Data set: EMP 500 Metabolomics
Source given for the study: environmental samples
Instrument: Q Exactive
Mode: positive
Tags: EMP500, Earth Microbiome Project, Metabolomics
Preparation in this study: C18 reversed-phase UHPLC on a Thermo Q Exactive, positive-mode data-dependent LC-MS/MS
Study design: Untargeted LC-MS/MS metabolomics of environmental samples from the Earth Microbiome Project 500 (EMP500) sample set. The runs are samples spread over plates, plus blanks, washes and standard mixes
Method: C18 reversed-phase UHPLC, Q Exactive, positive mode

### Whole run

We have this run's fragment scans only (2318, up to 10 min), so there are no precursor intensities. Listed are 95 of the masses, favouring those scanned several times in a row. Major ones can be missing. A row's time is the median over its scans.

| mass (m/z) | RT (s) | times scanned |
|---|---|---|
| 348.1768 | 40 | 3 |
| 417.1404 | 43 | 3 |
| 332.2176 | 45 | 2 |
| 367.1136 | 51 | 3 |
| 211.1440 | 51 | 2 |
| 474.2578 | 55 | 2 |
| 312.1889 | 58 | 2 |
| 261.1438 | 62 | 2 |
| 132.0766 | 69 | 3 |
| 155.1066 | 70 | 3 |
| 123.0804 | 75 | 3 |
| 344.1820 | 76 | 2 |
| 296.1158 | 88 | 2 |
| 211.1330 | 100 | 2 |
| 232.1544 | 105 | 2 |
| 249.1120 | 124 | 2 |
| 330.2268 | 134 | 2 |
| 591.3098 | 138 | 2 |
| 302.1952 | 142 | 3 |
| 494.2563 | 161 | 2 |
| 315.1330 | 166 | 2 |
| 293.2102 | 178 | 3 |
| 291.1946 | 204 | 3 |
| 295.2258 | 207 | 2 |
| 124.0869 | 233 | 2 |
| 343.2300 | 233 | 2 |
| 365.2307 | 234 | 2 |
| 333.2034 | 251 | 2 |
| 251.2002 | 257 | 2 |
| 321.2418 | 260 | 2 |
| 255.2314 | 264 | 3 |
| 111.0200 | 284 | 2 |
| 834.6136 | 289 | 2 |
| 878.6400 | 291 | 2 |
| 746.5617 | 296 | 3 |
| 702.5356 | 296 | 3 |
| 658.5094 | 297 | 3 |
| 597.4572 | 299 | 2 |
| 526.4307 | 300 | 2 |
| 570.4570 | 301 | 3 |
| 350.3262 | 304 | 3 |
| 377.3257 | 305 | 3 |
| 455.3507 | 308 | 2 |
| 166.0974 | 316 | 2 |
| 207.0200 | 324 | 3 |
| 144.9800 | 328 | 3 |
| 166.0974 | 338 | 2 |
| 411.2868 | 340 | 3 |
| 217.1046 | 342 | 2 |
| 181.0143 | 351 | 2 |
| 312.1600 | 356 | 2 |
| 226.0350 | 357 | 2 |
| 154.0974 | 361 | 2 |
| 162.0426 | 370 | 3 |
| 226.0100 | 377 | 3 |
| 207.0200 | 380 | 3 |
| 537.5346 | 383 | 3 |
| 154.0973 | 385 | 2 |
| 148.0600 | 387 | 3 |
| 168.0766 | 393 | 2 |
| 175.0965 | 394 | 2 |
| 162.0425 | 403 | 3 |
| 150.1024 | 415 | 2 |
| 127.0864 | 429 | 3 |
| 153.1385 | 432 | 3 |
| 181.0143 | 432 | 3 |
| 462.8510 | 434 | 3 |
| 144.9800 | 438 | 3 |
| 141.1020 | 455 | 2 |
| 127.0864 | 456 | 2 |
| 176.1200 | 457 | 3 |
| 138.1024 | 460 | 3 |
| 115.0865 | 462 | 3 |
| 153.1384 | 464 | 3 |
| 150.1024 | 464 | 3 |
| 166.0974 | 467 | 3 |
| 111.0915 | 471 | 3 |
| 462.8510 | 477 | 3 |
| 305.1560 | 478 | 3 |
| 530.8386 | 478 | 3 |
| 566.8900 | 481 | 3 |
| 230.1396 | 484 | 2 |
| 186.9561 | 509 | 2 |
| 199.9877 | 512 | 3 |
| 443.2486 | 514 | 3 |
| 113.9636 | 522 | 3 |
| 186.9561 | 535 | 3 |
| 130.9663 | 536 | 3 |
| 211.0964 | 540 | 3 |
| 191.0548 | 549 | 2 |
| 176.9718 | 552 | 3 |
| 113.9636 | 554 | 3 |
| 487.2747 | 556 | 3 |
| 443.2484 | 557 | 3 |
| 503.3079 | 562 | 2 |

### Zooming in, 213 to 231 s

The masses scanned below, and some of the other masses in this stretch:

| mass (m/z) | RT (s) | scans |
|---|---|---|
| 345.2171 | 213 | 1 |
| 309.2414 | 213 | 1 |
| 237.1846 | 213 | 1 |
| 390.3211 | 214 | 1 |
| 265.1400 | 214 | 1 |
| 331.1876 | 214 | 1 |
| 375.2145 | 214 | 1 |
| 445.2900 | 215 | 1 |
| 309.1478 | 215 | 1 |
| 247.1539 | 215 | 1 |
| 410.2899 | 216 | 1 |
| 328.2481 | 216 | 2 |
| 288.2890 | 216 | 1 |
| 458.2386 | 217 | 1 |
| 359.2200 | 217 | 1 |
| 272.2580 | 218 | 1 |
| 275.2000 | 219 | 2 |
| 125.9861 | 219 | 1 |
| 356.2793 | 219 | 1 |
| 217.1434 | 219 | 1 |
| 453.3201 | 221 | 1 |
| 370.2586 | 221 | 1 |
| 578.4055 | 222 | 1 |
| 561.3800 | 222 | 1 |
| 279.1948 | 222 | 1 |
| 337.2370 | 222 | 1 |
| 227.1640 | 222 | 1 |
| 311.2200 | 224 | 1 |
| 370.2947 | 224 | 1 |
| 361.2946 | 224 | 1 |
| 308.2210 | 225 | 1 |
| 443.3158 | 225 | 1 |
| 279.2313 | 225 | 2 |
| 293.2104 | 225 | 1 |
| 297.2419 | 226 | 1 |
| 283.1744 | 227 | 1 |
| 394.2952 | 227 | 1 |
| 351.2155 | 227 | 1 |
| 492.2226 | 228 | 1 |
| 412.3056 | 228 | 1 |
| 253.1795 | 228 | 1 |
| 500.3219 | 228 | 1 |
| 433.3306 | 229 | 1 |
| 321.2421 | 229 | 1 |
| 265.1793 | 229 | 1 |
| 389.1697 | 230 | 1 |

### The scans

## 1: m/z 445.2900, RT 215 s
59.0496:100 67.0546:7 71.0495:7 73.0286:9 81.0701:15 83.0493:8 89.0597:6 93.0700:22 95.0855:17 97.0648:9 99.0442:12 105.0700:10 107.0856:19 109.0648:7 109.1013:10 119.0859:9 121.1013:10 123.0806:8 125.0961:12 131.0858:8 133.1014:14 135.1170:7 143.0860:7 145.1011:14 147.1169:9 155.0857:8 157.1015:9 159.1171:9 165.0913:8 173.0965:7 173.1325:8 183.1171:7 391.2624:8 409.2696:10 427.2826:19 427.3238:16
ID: Precursor loses 2 H2O to 409.2696. Tentative formulas, best first: C22H41N2O7+ 0.56. Top candidate: [M+H]+ of C22H40N2O7. Assuming C22H41N2O7+: fragments: 427.2826 C22H39N2O6+, 409.2696 C22H37N2O5+, 183.1171 C14H15+, 173.1325 C13H17+, 173.0965 C12H13O+, 165.0913 C10H13O2+, 159.1171 C12H15+, 157.1015 C12H13+, 155.0857 C12H11+, 147.1169 C11H15+, 145.1011 C11H13+, 143.0860 C11H11+, 135.1170 C10H15+, 133.1014 C10H13+, 131.0858 C10H11+, 125.0961 C8H13O+, 123.0806 C8H11O+, 121.1013 C9H13+, 119.0859 C9H11+, 109.1013 C8H13+, 109.0648 C7H9O+, 107.0856 C8H11+, 105.0700 C8H9+, 99.0442 C5H7O2+, 97.0648 C6H9O+, 95.0855 C7H11+, 93.0700 C7H9+, 89.0597 C4H9O2+, 83.0493 C5H7O+, 81.0701 C6H9+, 73.0286 C3H5O2+, 71.0495 C4H7O+, 67.0546 C5H7+, 59.0496 C3H7O+.

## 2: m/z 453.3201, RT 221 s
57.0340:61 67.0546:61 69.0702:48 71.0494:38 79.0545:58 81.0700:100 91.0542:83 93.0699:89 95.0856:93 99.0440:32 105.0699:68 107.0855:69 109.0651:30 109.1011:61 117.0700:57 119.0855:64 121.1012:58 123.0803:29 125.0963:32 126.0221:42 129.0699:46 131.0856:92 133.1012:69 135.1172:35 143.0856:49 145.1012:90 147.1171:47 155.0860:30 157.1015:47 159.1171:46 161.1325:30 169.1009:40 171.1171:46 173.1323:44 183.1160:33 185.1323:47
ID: Tentative composition C26H45O6+.
Assigned peaks: 185.1323 = C14H17+; 183.1160 = C14H15+; 173.1323 = C13H17+; 171.1171 = C13H15+; 169.1009 = C13H13+; 161.1325 = C12H17+; 159.1171 = C12H15+; 157.1015 = C12H13+; 155.0860 = C12H11+; 147.1171 = C11H15+; 145.1012 = C11H13+; 143.0856 = C11H11+; 135.1172 = C10H15+; 133.1012 = C10H13+; 131.0856 = C10H11+; 129.0699 = C10H9+; 125.0963 = C8H13O+; 123.0803 = C8H11O+; 121.1012 = C9H13+; 119.0855 = C9H11+; 117.0700 = C9H9+; 109.1011 = C8H13+; 109.0651 = C7H9O+; 107.0855 = C8H11+; 105.0699 = C8H9+; 99.0440 = C5H7O2+; 95.0856 = C7H11+; 93.0699 = C7H9+; 91.0542 = C7H7+; 81.0700 = C6H9+; 79.0545 = C6H7+; 71.0494 = C4H7O+; 69.0702 = C5H9+; 67.0546 = C5H7+; 57.0340 = C3H5O+

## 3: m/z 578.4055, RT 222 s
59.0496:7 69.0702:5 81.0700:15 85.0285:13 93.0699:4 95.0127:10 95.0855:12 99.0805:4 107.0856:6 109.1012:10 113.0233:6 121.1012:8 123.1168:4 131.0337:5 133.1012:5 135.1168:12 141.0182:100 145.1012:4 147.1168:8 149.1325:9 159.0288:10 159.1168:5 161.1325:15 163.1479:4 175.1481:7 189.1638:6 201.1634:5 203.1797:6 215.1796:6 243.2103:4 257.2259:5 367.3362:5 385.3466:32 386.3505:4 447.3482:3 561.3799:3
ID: C33H56NO7+; most likely C33H52O7 as [M+NH4]+. No structure assigned.
Chance of each structure for C33H52O7 [M+NH4]+: Vitamin D3 glucosiduronate, C=C1CCC(OC2OC(C(=O)O)C(O)C(O)C2O)CC1=CC=C1CCCC2(C)C1CCC2C(C)CCCC(C)C: 0.32; CC(CCCC(C)C1CCC2C3=CC=C4CCCCC4(C)C3CCC21C)COC1OC(C(=O)O)C(O)C(O)C1O (in silico): 0.03; something else: 0.65
Assigned peaks: 385.3466 = C27H45O+; 367.3362 = C27H43+; 257.2259 = C19H29+; 243.2103 = C18H27+; 215.1796 = C16H23+; 203.1797 = C15H23+; 201.1634 = C15H21+; 189.1638 = C14H21+; 175.1481 = C13H19+; 163.1479 = C12H19+; 161.1325 = C12H17+; 159.1168 = C12H15+; 159.0288 = C6H7O5+; 149.1325 = C11H17+; 147.1168 = C11H15+; 141.0182 = C6H5O4+; 135.1168 = C10H15+; 133.1012 = C10H13+; 131.0337 = C5H7O4+; 121.1012 = C9H13+; 113.0233 = C5H5O3+; 109.1012 = C8H13+; 107.0856 = C8H11+; 95.0855 = C7H11+; 95.0127 = C5H3O2+; 93.0699 = C7H9+; 85.0285 = C4H5O2+; 81.0700 = C6H9+; 69.0702 = C5H9+; 59.0496 = C3H7O+

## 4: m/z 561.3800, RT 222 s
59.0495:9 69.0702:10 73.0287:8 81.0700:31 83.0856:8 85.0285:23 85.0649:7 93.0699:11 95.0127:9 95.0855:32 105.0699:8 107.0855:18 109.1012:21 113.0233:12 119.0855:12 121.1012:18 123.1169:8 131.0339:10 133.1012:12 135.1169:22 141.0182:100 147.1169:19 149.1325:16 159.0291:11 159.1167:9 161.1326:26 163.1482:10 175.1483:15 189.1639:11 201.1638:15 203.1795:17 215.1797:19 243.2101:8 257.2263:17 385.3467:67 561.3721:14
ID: Comes out with scan 3, and together they fit one molecule, C33H52O7, as [M+NH4]+ there and [M+H]+ here. That would make the ion C33H53O7+.
Assigned peaks: 561.3721 = C33H53O7+ (precursor); 385.3467 = C27H45O+; 257.2263 = C19H29+; 243.2101 = C18H27+; 215.1797 = C16H23+; 203.1795 = C15H23+; 201.1638 = C15H21+; 189.1639 = C14H21+; 175.1483 = C13H19+; 163.1482 = C12H19+; 161.1326 = C12H17+; 159.1167 = C12H15+; 159.0291 = C6H7O5+; 149.1325 = C11H17+; 147.1169 = C11H15+; 141.0182 = C6H5O4+; 135.1169 = C10H15+; 133.1012 = C10H13+; 131.0339 = C5H7O4+; 123.1169 = C9H15+; 121.1012 = C9H13+; 119.0855 = C9H11+; 113.0233 = C5H5O3+; 109.1012 = C8H13+; 107.0855 = C8H11+; 105.0699 = C8H9+; 95.0855 = C7H11+; 95.0127 = C5H3O2+; 93.0699 = C7H9+; 85.0649 = C5H9O+; 85.0285 = C4H5O2+; 83.0856 = C6H11+; 81.0700 = C6H9+; 73.0287 = C3H5O2+; 69.0702 = C5H9+; 59.0495 = C3H7O+

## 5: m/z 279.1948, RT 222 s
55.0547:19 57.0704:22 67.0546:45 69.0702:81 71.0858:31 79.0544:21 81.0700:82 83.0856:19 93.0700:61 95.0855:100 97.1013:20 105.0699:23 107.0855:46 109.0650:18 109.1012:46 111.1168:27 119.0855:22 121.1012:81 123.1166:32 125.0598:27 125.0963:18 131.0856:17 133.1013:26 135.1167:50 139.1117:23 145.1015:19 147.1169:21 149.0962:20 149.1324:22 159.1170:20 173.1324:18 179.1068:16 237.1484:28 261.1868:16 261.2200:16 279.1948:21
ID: Ion formula C17H27O3+; adduct and structure open.
Assigned peaks: 279.1948 = C17H27O3+ (precursor); 237.1484 = C14H21O3+ (loss of C3H6); 179.1068 = C11H15O2+; 173.1324 = C13H17+; 159.1170 = C12H15+; 149.1324 = C11H17+; 149.0962 = C10H13O+; 147.1169 = C11H15+; 145.1015 = C11H13+; 139.1117 = C9H15O+; 135.1167 = C10H15+; 133.1013 = C10H13+; 131.0856 = C10H11+; 125.0963 = C8H13O+; 125.0598 = C7H9O2+; 123.1166 = C9H15+; 121.1012 = C9H13+; 119.0855 = C9H11+; 111.1168 = C8H15+; 109.1012 = C8H13+; 109.0650 = C7H9O+; 107.0855 = C8H11+; 105.0699 = C8H9+; 97.1013 = C7H13+; 95.0855 = C7H11+; 93.0700 = C7H9+; 83.0856 = C6H11+; 81.0700 = C6H9+; 79.0544 = C6H7+; 71.0858 = C5H11+; 69.0702 = C5H9+; 67.0546 = C5H7+; 57.0704 = C4H9+; 55.0547 = C4H7+

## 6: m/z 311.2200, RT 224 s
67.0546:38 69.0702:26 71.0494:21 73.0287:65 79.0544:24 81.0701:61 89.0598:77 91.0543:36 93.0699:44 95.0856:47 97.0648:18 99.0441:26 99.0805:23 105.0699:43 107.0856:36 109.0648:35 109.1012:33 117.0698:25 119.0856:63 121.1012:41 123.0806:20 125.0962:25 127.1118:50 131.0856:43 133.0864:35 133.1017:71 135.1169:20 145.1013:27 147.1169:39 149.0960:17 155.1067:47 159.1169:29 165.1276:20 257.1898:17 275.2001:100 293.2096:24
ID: Ion formula C18H31O4+; adduct and structure open. Likely class: Fatty Acyls.
Assigned peaks: 293.2096 = C18H29O3+ (loss of H2O); 275.2001 = C18H27O2+ (loss of 2 H2O); 257.1898 = C18H25O+ (loss of 3 H2O); 165.1276 = C11H17O+; 159.1169 = C12H15+; 155.1067 = C9H15O2+; 149.0960 = C10H13O+; 147.1169 = C11H15+; 145.1013 = C11H13+; 135.1169 = C10H15+; 133.1017 = C10H13+; 131.0856 = C10H11+; 127.1118 = C8H15O+; 125.0962 = C8H13O+; 123.0806 = C8H11O+; 121.1012 = C9H13+; 119.0856 = C9H11+; 117.0698 = C9H9+; 109.1012 = C8H13+; 109.0648 = C7H9O+; 107.0856 = C8H11+; 105.0699 = C8H9+; 99.0805 = C6H11O+; 99.0441 = C5H7O2+; 97.0648 = C6H9O+; 95.0856 = C7H11+; 93.0699 = C7H9+; 91.0543 = C7H7+; 81.0701 = C6H9+; 79.0544 = C6H7+; 73.0287 = C3H5O2+; 71.0494 = C4H7O+; 69.0702 = C5H9+; 67.0546 = C5H7+

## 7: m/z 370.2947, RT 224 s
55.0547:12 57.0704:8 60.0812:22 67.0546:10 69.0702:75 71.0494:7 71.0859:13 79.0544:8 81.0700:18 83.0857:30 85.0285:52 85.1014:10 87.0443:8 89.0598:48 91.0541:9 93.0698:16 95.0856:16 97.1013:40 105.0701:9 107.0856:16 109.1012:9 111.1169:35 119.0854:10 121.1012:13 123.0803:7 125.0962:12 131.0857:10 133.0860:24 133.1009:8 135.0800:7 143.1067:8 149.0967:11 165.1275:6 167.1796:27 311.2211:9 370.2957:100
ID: CAR 14:1, C21H39NO4, [M+H]+; acylcarnitine by its class-specific fragments. Double-bond position and branching are not determined.
Assigned peaks: 370.2957 = C21H40NO4+ (precursor); 311.2211 = C18H31O4+ (loss of C3H9N); 167.1796 = C12H23+; 165.1275 = C11H17O+; 149.0967 = C10H13O+; 143.1067 = C8H15O2+; 135.0800 = C9H11O+; 133.1009 = C10H13+; 131.0857 = C10H11+; 125.0962 = C8H13O+; 123.0803 = C8H11O+; 121.1012 = C9H13+; 119.0854 = C9H11+; 111.1169 = C8H15+; 109.1012 = C8H13+; 107.0856 = C8H11+; 105.0701 = C8H9+; 97.1013 = C7H13+; 95.0856 = C7H11+; 93.0698 = C7H9+; 91.0541 = C7H7+; 87.0443 = C4H7O2+; 85.1014 = C6H13+; 85.0285 = C4H5O2+; 83.0857 = C6H11+; 81.0700 = C6H9+; 79.0544 = C6H7+; 71.0859 = C5H11+; 71.0494 = C4H7O+; 69.0702 = C5H9+; 67.0546 = C5H7+; 60.0812 = C3H10N+; 57.0704 = C4H9+; 55.0547 = C4H7+

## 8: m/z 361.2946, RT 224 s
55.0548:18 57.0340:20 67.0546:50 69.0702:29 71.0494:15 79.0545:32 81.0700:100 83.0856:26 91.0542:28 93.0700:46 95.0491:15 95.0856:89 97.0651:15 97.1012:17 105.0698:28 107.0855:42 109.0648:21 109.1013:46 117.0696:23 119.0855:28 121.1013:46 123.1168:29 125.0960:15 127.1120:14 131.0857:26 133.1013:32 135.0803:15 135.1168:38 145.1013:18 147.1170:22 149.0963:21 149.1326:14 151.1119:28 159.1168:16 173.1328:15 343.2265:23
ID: C20H41O5+; most likely C20H40O5 as [M+H]+. No structure assigned.
Assigned peaks: 173.1328 = C13H17+; 159.1168 = C12H15+; 151.1119 = C10H15O+; 149.1326 = C11H17+; 149.0963 = C10H13O+; 147.1170 = C11H15+; 145.1013 = C11H13+; 135.1168 = C10H15+; 135.0803 = C9H11O+; 133.1013 = C10H13+; 131.0857 = C10H11+; 127.1120 = C8H15O+; 125.0960 = C8H13O+; 123.1168 = C9H15+; 121.1013 = C9H13+; 119.0855 = C9H11+; 117.0696 = C9H9+; 109.1013 = C8H13+; 109.0648 = C7H9O+; 107.0855 = C8H11+; 105.0698 = C8H9+; 97.1012 = C7H13+; 97.0651 = C6H9O+; 95.0856 = C7H11+; 95.0491 = C6H7O+; 93.0700 = C7H9+; 91.0542 = C7H7+; 83.0856 = C6H11+; 81.0700 = C6H9+; 79.0545 = C6H7+; 71.0494 = C4H7O+; 69.0702 = C5H9+; 67.0546 = C5H7+; 57.0340 = C3H5O+; 55.0548 = C4H7+

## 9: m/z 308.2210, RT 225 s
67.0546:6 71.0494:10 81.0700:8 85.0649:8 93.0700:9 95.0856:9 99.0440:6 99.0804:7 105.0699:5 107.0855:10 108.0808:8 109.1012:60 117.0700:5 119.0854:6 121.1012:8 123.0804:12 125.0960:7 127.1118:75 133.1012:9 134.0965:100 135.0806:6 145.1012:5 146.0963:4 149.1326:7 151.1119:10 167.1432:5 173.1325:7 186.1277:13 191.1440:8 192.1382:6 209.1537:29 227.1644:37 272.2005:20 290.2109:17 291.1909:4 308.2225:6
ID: Ion formula C18H30NO3+; adduct and structure open.
Assigned peaks: 308.2225 = C18H30NO3+ (precursor); 290.2109 = C18H28NO2+ (loss of H2O); 272.2005 = C18H26NO+ (loss of 2 H2O); 227.1644 = C13H23O3+ (loss of C5H7N); 209.1537 = C13H21O2+ (loss of C5H9NO); 192.1382 = C12H18NO+; 191.1440 = C13H19O+; 173.1325 = C13H17+; 167.1432 = C11H19O+; 151.1119 = C10H15O+; 149.1326 = C11H17+; 146.0963 = C10H12N+; 145.1012 = C11H13+; 135.0806 = C9H11O+; 134.0965 = C9H12N+; 133.1012 = C10H13+; 127.1118 = C8H15O+; 125.0960 = C8H13O+; 123.0804 = C8H11O+; 121.1012 = C9H13+; 119.0854 = C9H11+; 117.0700 = C9H9+; 109.1012 = C8H13+; 108.0808 = C7H10N+; 107.0855 = C8H11+; 105.0699 = C8H9+; 99.0804 = C6H11O+; 99.0440 = C5H7O2+; 95.0856 = C7H11+; 93.0700 = C7H9+; 85.0649 = C5H9O+; 81.0700 = C6H9+; 71.0494 = C4H7O+; 67.0546 = C5H7+

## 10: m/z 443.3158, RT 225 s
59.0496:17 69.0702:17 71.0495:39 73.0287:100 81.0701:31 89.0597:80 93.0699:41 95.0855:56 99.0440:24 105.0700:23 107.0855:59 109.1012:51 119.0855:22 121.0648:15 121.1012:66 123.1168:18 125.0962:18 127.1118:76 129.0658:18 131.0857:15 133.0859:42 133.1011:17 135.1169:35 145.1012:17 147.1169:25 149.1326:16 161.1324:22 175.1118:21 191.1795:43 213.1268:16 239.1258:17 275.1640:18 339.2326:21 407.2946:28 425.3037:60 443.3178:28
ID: Ion formula C28H43O4+; adduct and structure open.
Assigned peaks: 443.3178 = C28H43O4+ (precursor); 425.3037 = C28H41O3+ (loss of H2O); 407.2946 = C28H39O2+ (loss of 2 H2O); 339.2326 = C23H31O2+; 275.1640 = C17H23O3+; 213.1268 = C15H17O+; 191.1795 = C14H23+; 175.1118 = C12H15O+; 161.1324 = C12H17+; 149.1326 = C11H17+; 147.1169 = C11H15+; 145.1012 = C11H13+; 135.1169 = C10H15+; 133.1011 = C10H13+; 131.0857 = C10H11+; 127.1118 = C8H15O+; 125.0962 = C8H13O+; 123.1168 = C9H15+; 121.1012 = C9H13+; 121.0648 = C8H9O+; 119.0855 = C9H11+; 109.1012 = C8H13+; 107.0855 = C8H11+; 105.0700 = C8H9+; 99.0440 = C5H7O2+; 95.0855 = C7H11+; 93.0699 = C7H9+; 81.0701 = C6H9+; 73.0287 = C3H5O2+; 71.0495 = C4H7O+; 69.0702 = C5H9+; 59.0496 = C3H7O+

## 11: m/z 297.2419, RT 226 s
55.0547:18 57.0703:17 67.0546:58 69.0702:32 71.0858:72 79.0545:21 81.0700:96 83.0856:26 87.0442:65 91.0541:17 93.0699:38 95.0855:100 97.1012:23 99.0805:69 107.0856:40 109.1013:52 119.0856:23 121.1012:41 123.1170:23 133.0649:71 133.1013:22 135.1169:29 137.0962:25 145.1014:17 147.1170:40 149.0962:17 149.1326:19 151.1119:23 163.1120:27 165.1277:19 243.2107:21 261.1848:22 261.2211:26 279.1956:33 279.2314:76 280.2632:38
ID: Ion formula C18H33O3+; adduct and structure open.
Assigned peaks: 279.2314 = C18H31O2+ (loss of H2O); 261.2211 = C18H29O+ (loss of 2 H2O); 243.2107 = C18H27+ (loss of 3 H2O); 165.1277 = C11H17O+; 163.1120 = C11H15O+; 151.1119 = C10H15O+; 149.1326 = C11H17+; 149.0962 = C10H13O+; 147.1170 = C11H15+; 145.1014 = C11H13+; 137.0962 = C9H13O+; 135.1169 = C10H15+; 133.1013 = C10H13+; 133.0649 = C9H9O+; 123.1170 = C9H15+; 121.1012 = C9H13+; 119.0856 = C9H11+; 109.1013 = C8H13+; 107.0856 = C8H11+; 99.0805 = C6H11O+; 97.1012 = C7H13+; 95.0855 = C7H11+; 93.0699 = C7H9+; 91.0541 = C7H7+; 87.0442 = C4H7O2+; 83.0856 = C6H11+; 81.0700 = C6H9+; 79.0545 = C6H7+; 71.0858 = C5H11+; 69.0702 = C5H9+; 67.0546 = C5H7+; 57.0703 = C4H9+; 55.0547 = C4H7+

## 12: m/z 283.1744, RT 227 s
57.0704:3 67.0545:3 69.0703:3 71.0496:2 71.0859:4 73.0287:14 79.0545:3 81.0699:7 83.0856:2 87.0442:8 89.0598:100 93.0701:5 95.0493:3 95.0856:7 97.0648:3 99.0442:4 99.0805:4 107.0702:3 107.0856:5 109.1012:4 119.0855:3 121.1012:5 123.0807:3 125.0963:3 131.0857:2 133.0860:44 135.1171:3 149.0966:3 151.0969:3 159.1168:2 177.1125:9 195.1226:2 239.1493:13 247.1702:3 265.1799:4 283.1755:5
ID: C12H26O7, [M+H]+: Hexaethylene glycol or an isomer (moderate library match). OCCOCCOCCOCCOCCOCCO. Compound class: Organic oxygen compounds > Organooxygen compounds.
Assigned peaks: 283.1755 = C12H27O7+ (precursor); 239.1493 = C10H23O6+ (loss of C2H4O); 195.1226 = C8H19O5+ (loss of C4H8O2); 177.1125 = C8H17O4+; 151.0969 = C6H15O4+; 133.0860 = C6H13O3+; 89.0598 = C4H9O2+; 87.0442 = C4H7O2+

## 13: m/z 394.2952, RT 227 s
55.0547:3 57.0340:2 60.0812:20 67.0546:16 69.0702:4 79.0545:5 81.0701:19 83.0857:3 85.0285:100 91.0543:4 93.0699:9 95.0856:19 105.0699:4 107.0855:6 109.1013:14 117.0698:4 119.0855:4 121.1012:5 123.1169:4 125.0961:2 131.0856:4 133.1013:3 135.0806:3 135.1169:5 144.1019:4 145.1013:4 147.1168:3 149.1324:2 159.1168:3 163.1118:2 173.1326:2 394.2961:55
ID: Lipid: CAR 16:3 (C23H39NO4, [M+H]+). Double-bond position and branching are not determined.
Assigned peaks: 394.2961 = C23H40NO4+ (precursor); 144.1019 = C7H14NO2+; 135.1169 = C10H15+; 131.0856 = C10H11+; 123.1169 = C9H15+; 121.1012 = C9H13+; 109.1013 = C8H13+; 107.0855 = C8H11+; 95.0856 = C7H11+; 93.0699 = C7H9+; 91.0543 = C7H7+; 85.0285 = C4H5O2+; 81.0701 = C6H9+; 79.0545 = C6H7+; 67.0546 = C5H7+; 60.0812 = C3H10N+

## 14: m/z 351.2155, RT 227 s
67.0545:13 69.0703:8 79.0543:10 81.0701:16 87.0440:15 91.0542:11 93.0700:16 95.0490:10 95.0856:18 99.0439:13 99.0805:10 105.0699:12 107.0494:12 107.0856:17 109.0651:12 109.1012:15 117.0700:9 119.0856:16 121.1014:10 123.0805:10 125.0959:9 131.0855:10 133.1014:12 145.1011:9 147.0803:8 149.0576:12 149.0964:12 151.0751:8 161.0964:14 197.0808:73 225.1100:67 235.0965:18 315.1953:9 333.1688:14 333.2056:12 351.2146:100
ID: Ion formula C20H31O5+; adduct and structure open.
Assigned peaks: 351.2146 = C20H31O5+ (precursor); 333.2056 = C20H29O4+ (loss of H2O); 315.1953 = C20H27O3+ (loss of 2 H2O); 235.0965 = C13H15O4+; 197.0808 = C10H13O4+; 161.0964 = C11H13O+; 151.0751 = C9H11O2+; 149.0964 = C10H13O+; 147.0803 = C10H11O+; 145.1011 = C11H13+; 133.1014 = C10H13+; 131.0855 = C10H11+; 125.0959 = C8H13O+; 123.0805 = C8H11O+; 121.1014 = C9H13+; 119.0856 = C9H11+; 117.0700 = C9H9+; 109.1012 = C8H13+; 109.0651 = C7H9O+; 107.0856 = C8H11+; 107.0494 = C7H7O+; 105.0699 = C8H9+; 99.0805 = C6H11O+; 99.0439 = C5H7O2+; 95.0856 = C7H11+; 95.0490 = C6H7O+; 93.0700 = C7H9+; 91.0542 = C7H7+; 87.0440 = C4H7O2+; 81.0701 = C6H9+; 79.0543 = C6H7+; 69.0703 = C5H9+; 67.0545 = C5H7+

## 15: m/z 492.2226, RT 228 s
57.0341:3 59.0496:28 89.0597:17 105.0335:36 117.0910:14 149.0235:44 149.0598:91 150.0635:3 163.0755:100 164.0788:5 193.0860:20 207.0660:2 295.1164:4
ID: C25H34NO9+; most likely C25H30O9 as [M+NH4]+. No structure assigned. Likely class: Benzene and substituted derivatives.
Assigned peaks: 193.0860 = C11H13O3+; 163.0755 = C10H11O2+; 149.0598 = C9H9O2+; 149.0235 = C8H5O3+; 117.0910 = C6H13O2+; 105.0335 = C7H5O+; 89.0597 = C4H9O2+; 59.0496 = C3H7O+

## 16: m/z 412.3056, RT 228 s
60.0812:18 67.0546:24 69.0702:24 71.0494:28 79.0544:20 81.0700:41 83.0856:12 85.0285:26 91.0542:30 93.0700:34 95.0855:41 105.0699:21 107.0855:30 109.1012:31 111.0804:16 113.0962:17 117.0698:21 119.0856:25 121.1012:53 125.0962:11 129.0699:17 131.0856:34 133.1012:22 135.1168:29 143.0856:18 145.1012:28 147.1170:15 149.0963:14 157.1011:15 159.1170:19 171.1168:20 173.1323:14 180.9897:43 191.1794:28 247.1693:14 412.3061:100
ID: [M+H]+ of CAR 16:2;O, C23H41NO5 (rule-based lipid annotation). The places of the oxygens and of any double bond are not determined.
Assigned peaks: 412.3061 = C23H42NO5+ (precursor); 191.1794 = C14H23+; 173.1323 = C13H17+; 171.1168 = C13H15+; 159.1170 = C12H15+; 157.1011 = C12H13+; 149.0963 = C10H13O+; 147.1170 = C11H15+; 145.1012 = C11H13+; 143.0856 = C11H11+; 135.1168 = C10H15+; 133.1012 = C10H13+; 131.0856 = C10H11+; 129.0699 = C10H9+; 125.0962 = C8H13O+; 121.1012 = C9H13+; 119.0856 = C9H11+; 117.0698 = C9H9+; 113.0962 = C7H13O+; 111.0804 = C7H11O+; 109.1012 = C8H13+; 107.0855 = C8H11+; 105.0699 = C8H9+; 95.0855 = C7H11+; 93.0700 = C7H9+; 91.0542 = C7H7+; 85.0285 = C4H5O2+; 83.0856 = C6H11+; 81.0700 = C6H9+; 79.0544 = C6H7+; 71.0494 = C4H7O+; 69.0702 = C5H9+; 67.0546 = C5H7+; 60.0812 = C3H10N+

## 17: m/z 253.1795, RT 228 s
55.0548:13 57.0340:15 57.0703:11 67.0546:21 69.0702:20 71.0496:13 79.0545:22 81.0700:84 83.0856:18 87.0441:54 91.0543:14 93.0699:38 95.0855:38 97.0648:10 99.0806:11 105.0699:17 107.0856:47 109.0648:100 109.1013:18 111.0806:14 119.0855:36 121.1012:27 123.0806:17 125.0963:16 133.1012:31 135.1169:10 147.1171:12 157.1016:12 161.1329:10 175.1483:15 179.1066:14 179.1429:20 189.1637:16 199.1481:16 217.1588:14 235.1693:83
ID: Ion formula C15H25O3+; adduct and structure open.
Assigned peaks: 235.1693 = C15H23O2+ (loss of H2O); 217.1588 = C15H21O+ (loss of 2 H2O); 199.1481 = C15H19+ (loss of 3 H2O); 189.1637 = C14H21+ (loss of CH2O2 + H2O); 179.1429 = C12H19O+ (loss of C3H6O2); 179.1066 = C11H15O2+ (loss of C4H10O); 175.1483 = C13H19+ (loss of C2H6O3); 161.1329 = C12H17+ (loss of C3H8O3); 157.1016 = C12H13+; 147.1171 = C11H15+; 135.1169 = C10H15+; 133.1012 = C10H13+; 125.0963 = C8H13O+; 123.0806 = C8H11O+; 121.1012 = C9H13+; 119.0855 = C9H11+; 111.0806 = C7H11O+; 109.1013 = C8H13+; 109.0648 = C7H9O+; 107.0856 = C8H11+; 105.0699 = C8H9+; 99.0806 = C6H11O+; 97.0648 = C6H9O+; 95.0855 = C7H11+; 93.0699 = C7H9+; 91.0543 = C7H7+; 87.0441 = C4H7O2+; 83.0856 = C6H11+; 81.0700 = C6H9+; 79.0545 = C6H7+; 71.0496 = C4H7O+; 69.0702 = C5H9+; 67.0546 = C5H7+; 57.0703 = C4H9+; 57.0340 = C3H5O+; 55.0548 = C4H7+

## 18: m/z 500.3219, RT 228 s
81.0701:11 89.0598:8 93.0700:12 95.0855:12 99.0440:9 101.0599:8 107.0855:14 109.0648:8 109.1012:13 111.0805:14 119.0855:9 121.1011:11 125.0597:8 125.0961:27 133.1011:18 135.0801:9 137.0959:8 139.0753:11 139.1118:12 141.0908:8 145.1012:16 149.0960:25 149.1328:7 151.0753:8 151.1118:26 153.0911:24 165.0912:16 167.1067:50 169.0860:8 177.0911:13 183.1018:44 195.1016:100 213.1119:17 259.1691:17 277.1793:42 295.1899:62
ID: C26H46NO8+; most likely C26H42O8 as [M+NH4]+. No structure assigned.
Assigned peaks: 295.1899 = C17H27O4+; 277.1793 = C17H25O3+; 259.1691 = C17H23O2+; 213.1119 = C11H17O4+; 195.1016 = C11H15O3+; 183.1018 = C10H15O3+; 177.0911 = C11H13O2+; 169.0860 = C9H13O3+; 167.1067 = C10H15O2+; 165.0912 = C10H13O2+; 153.0911 = C9H13O2+; 151.1118 = C10H15O+; 151.0753 = C9H11O2+; 149.1328 = C11H17+; 149.0960 = C10H13O+; 145.1012 = C11H13+; 141.0908 = C8H13O2+; 139.1118 = C9H15O+; 139.0753 = C8H11O2+; 137.0959 = C9H13O+; 135.0801 = C9H11O+; 133.1011 = C10H13+; 125.0961 = C8H13O+; 125.0597 = C7H9O2+; 121.1011 = C9H13+; 119.0855 = C9H11+; 111.0805 = C7H11O+; 109.1012 = C8H13+; 109.0648 = C7H9O+; 107.0855 = C8H11+; 101.0599 = C5H9O2+; 99.0440 = C5H7O2+; 95.0855 = C7H11+; 93.0700 = C7H9+; 89.0598 = C4H9O2+; 81.0701 = C6H9+

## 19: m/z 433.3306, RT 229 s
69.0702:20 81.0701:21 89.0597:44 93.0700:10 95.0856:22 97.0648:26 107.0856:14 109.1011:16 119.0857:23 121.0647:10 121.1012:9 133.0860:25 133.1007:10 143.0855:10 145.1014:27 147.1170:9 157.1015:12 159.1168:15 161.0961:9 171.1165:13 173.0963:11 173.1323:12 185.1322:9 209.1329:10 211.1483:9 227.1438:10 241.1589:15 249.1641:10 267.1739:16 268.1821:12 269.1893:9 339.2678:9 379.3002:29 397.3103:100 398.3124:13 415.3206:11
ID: Ion formula C27H45O4+; adduct and structure open. Likely class: Steroids and steroid derivatives.
Chance of each structure for C27H44O4 [M+H]+: 7alpha,12alpha,26-trihydroxycholest-4-en-3-one, CC(CO)CCCC(C)C1CCC2C3C(O)CC4=CC(=O)CCC4(C)C3CC(O)C12C: 0.11; something else: 0.89
Assigned peaks: 415.3206 = C27H43O3+ (loss of H2O); 397.3103 = C27H41O2+ (loss of 2 H2O); 379.3002 = C27H39O+ (loss of 3 H2O); 339.2678 = C24H35O+; 227.1438 = C16H19O+; 211.1483 = C16H19+; 209.1329 = C16H17+; 185.1322 = C14H17+; 173.1323 = C13H17+; 173.0963 = C12H13O+; 171.1165 = C13H15+; 161.0961 = C11H13O+; 159.1168 = C12H15+; 157.1015 = C12H13+; 147.1170 = C11H15+; 145.1014 = C11H13+; 143.0855 = C11H11+; 133.1007 = C10H13+; 121.1012 = C9H13+; 121.0647 = C8H9O+; 119.0857 = C9H11+; 109.1011 = C8H13+; 107.0856 = C8H11+; 97.0648 = C6H9O+; 95.0856 = C7H11+; 93.0700 = C7H9+; 81.0701 = C6H9+; 69.0702 = C5H9+

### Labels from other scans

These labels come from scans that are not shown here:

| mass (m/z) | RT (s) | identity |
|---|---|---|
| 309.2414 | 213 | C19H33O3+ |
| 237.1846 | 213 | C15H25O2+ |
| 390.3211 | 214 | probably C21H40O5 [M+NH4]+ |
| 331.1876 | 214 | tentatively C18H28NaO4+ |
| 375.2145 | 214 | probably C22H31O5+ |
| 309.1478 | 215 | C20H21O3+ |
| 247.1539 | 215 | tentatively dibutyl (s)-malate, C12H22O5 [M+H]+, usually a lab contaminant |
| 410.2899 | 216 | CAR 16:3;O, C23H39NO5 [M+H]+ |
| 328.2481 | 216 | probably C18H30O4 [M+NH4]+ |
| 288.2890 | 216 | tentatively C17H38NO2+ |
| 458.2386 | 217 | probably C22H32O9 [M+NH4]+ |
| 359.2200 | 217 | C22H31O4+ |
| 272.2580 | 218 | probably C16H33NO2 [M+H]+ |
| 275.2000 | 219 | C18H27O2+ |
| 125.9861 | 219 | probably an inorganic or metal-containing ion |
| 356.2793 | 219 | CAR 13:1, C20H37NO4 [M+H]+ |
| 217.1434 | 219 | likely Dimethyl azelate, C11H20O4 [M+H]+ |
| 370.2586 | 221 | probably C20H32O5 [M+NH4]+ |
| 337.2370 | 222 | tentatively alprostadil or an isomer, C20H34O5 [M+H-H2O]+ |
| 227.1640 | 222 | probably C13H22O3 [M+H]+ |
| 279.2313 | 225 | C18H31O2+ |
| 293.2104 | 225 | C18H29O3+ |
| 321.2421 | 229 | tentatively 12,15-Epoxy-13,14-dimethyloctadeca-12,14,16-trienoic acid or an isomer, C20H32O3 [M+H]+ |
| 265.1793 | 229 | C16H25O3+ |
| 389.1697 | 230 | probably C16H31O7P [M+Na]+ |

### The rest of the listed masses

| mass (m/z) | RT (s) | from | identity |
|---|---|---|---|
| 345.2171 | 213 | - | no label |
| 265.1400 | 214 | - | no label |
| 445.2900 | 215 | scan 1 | no label |
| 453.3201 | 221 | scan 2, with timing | probably [2M+H]+ of the molecule that gives 227.1640 (C13H22O3) |
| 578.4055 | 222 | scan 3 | probably C33H52O7 [M+NH4]+ |
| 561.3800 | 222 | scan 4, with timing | probably [M+H]+ of the molecule that gives 578.4055 (C33H52O7) |
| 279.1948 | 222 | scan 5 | C17H27O3+ |
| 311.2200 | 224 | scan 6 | C18H31O4+ |
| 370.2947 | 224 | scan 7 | CAR 14:1, C21H39NO4 [M+H]+ |
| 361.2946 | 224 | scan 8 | probably C20H40O5 [M+H]+ |
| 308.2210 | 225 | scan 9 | C18H30NO3+ |
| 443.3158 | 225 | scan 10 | C28H43O4+ |
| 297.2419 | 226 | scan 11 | C18H33O3+ |
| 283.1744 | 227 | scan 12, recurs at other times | tentatively Hexaethylene glycol or an isomer, C12H26O7 [M+H]+, usually a lab contaminant (perhaps background, or a peak's tail) |
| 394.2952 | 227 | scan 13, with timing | CAR 16:3, C23H39NO4 [M+H]+, though it may just be [M+H-H2O]+ of the molecule that gives 412.3056 (CAR 16:2;O) |
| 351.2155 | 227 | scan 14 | C20H31O5+ |
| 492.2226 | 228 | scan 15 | probably C25H30O9 [M+NH4]+ |
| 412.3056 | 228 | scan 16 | CAR 16:2;O, C23H41NO5 [M+H]+ |
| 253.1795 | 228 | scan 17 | C15H25O3+ |
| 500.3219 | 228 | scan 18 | probably C26H42O8 [M+NH4]+ |
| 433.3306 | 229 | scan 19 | C27H45O4+ |

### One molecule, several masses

- At 222 s, 2 masses probably come from one molecule, C33H52O7: 578.4055 [M+NH4]+ and 561.3800 [M+H]+.
- At 222 s, 2 masses probably come from one molecule, C13H22O3: 227.1640 [M+H]+ and 453.3201 [2M+H]+.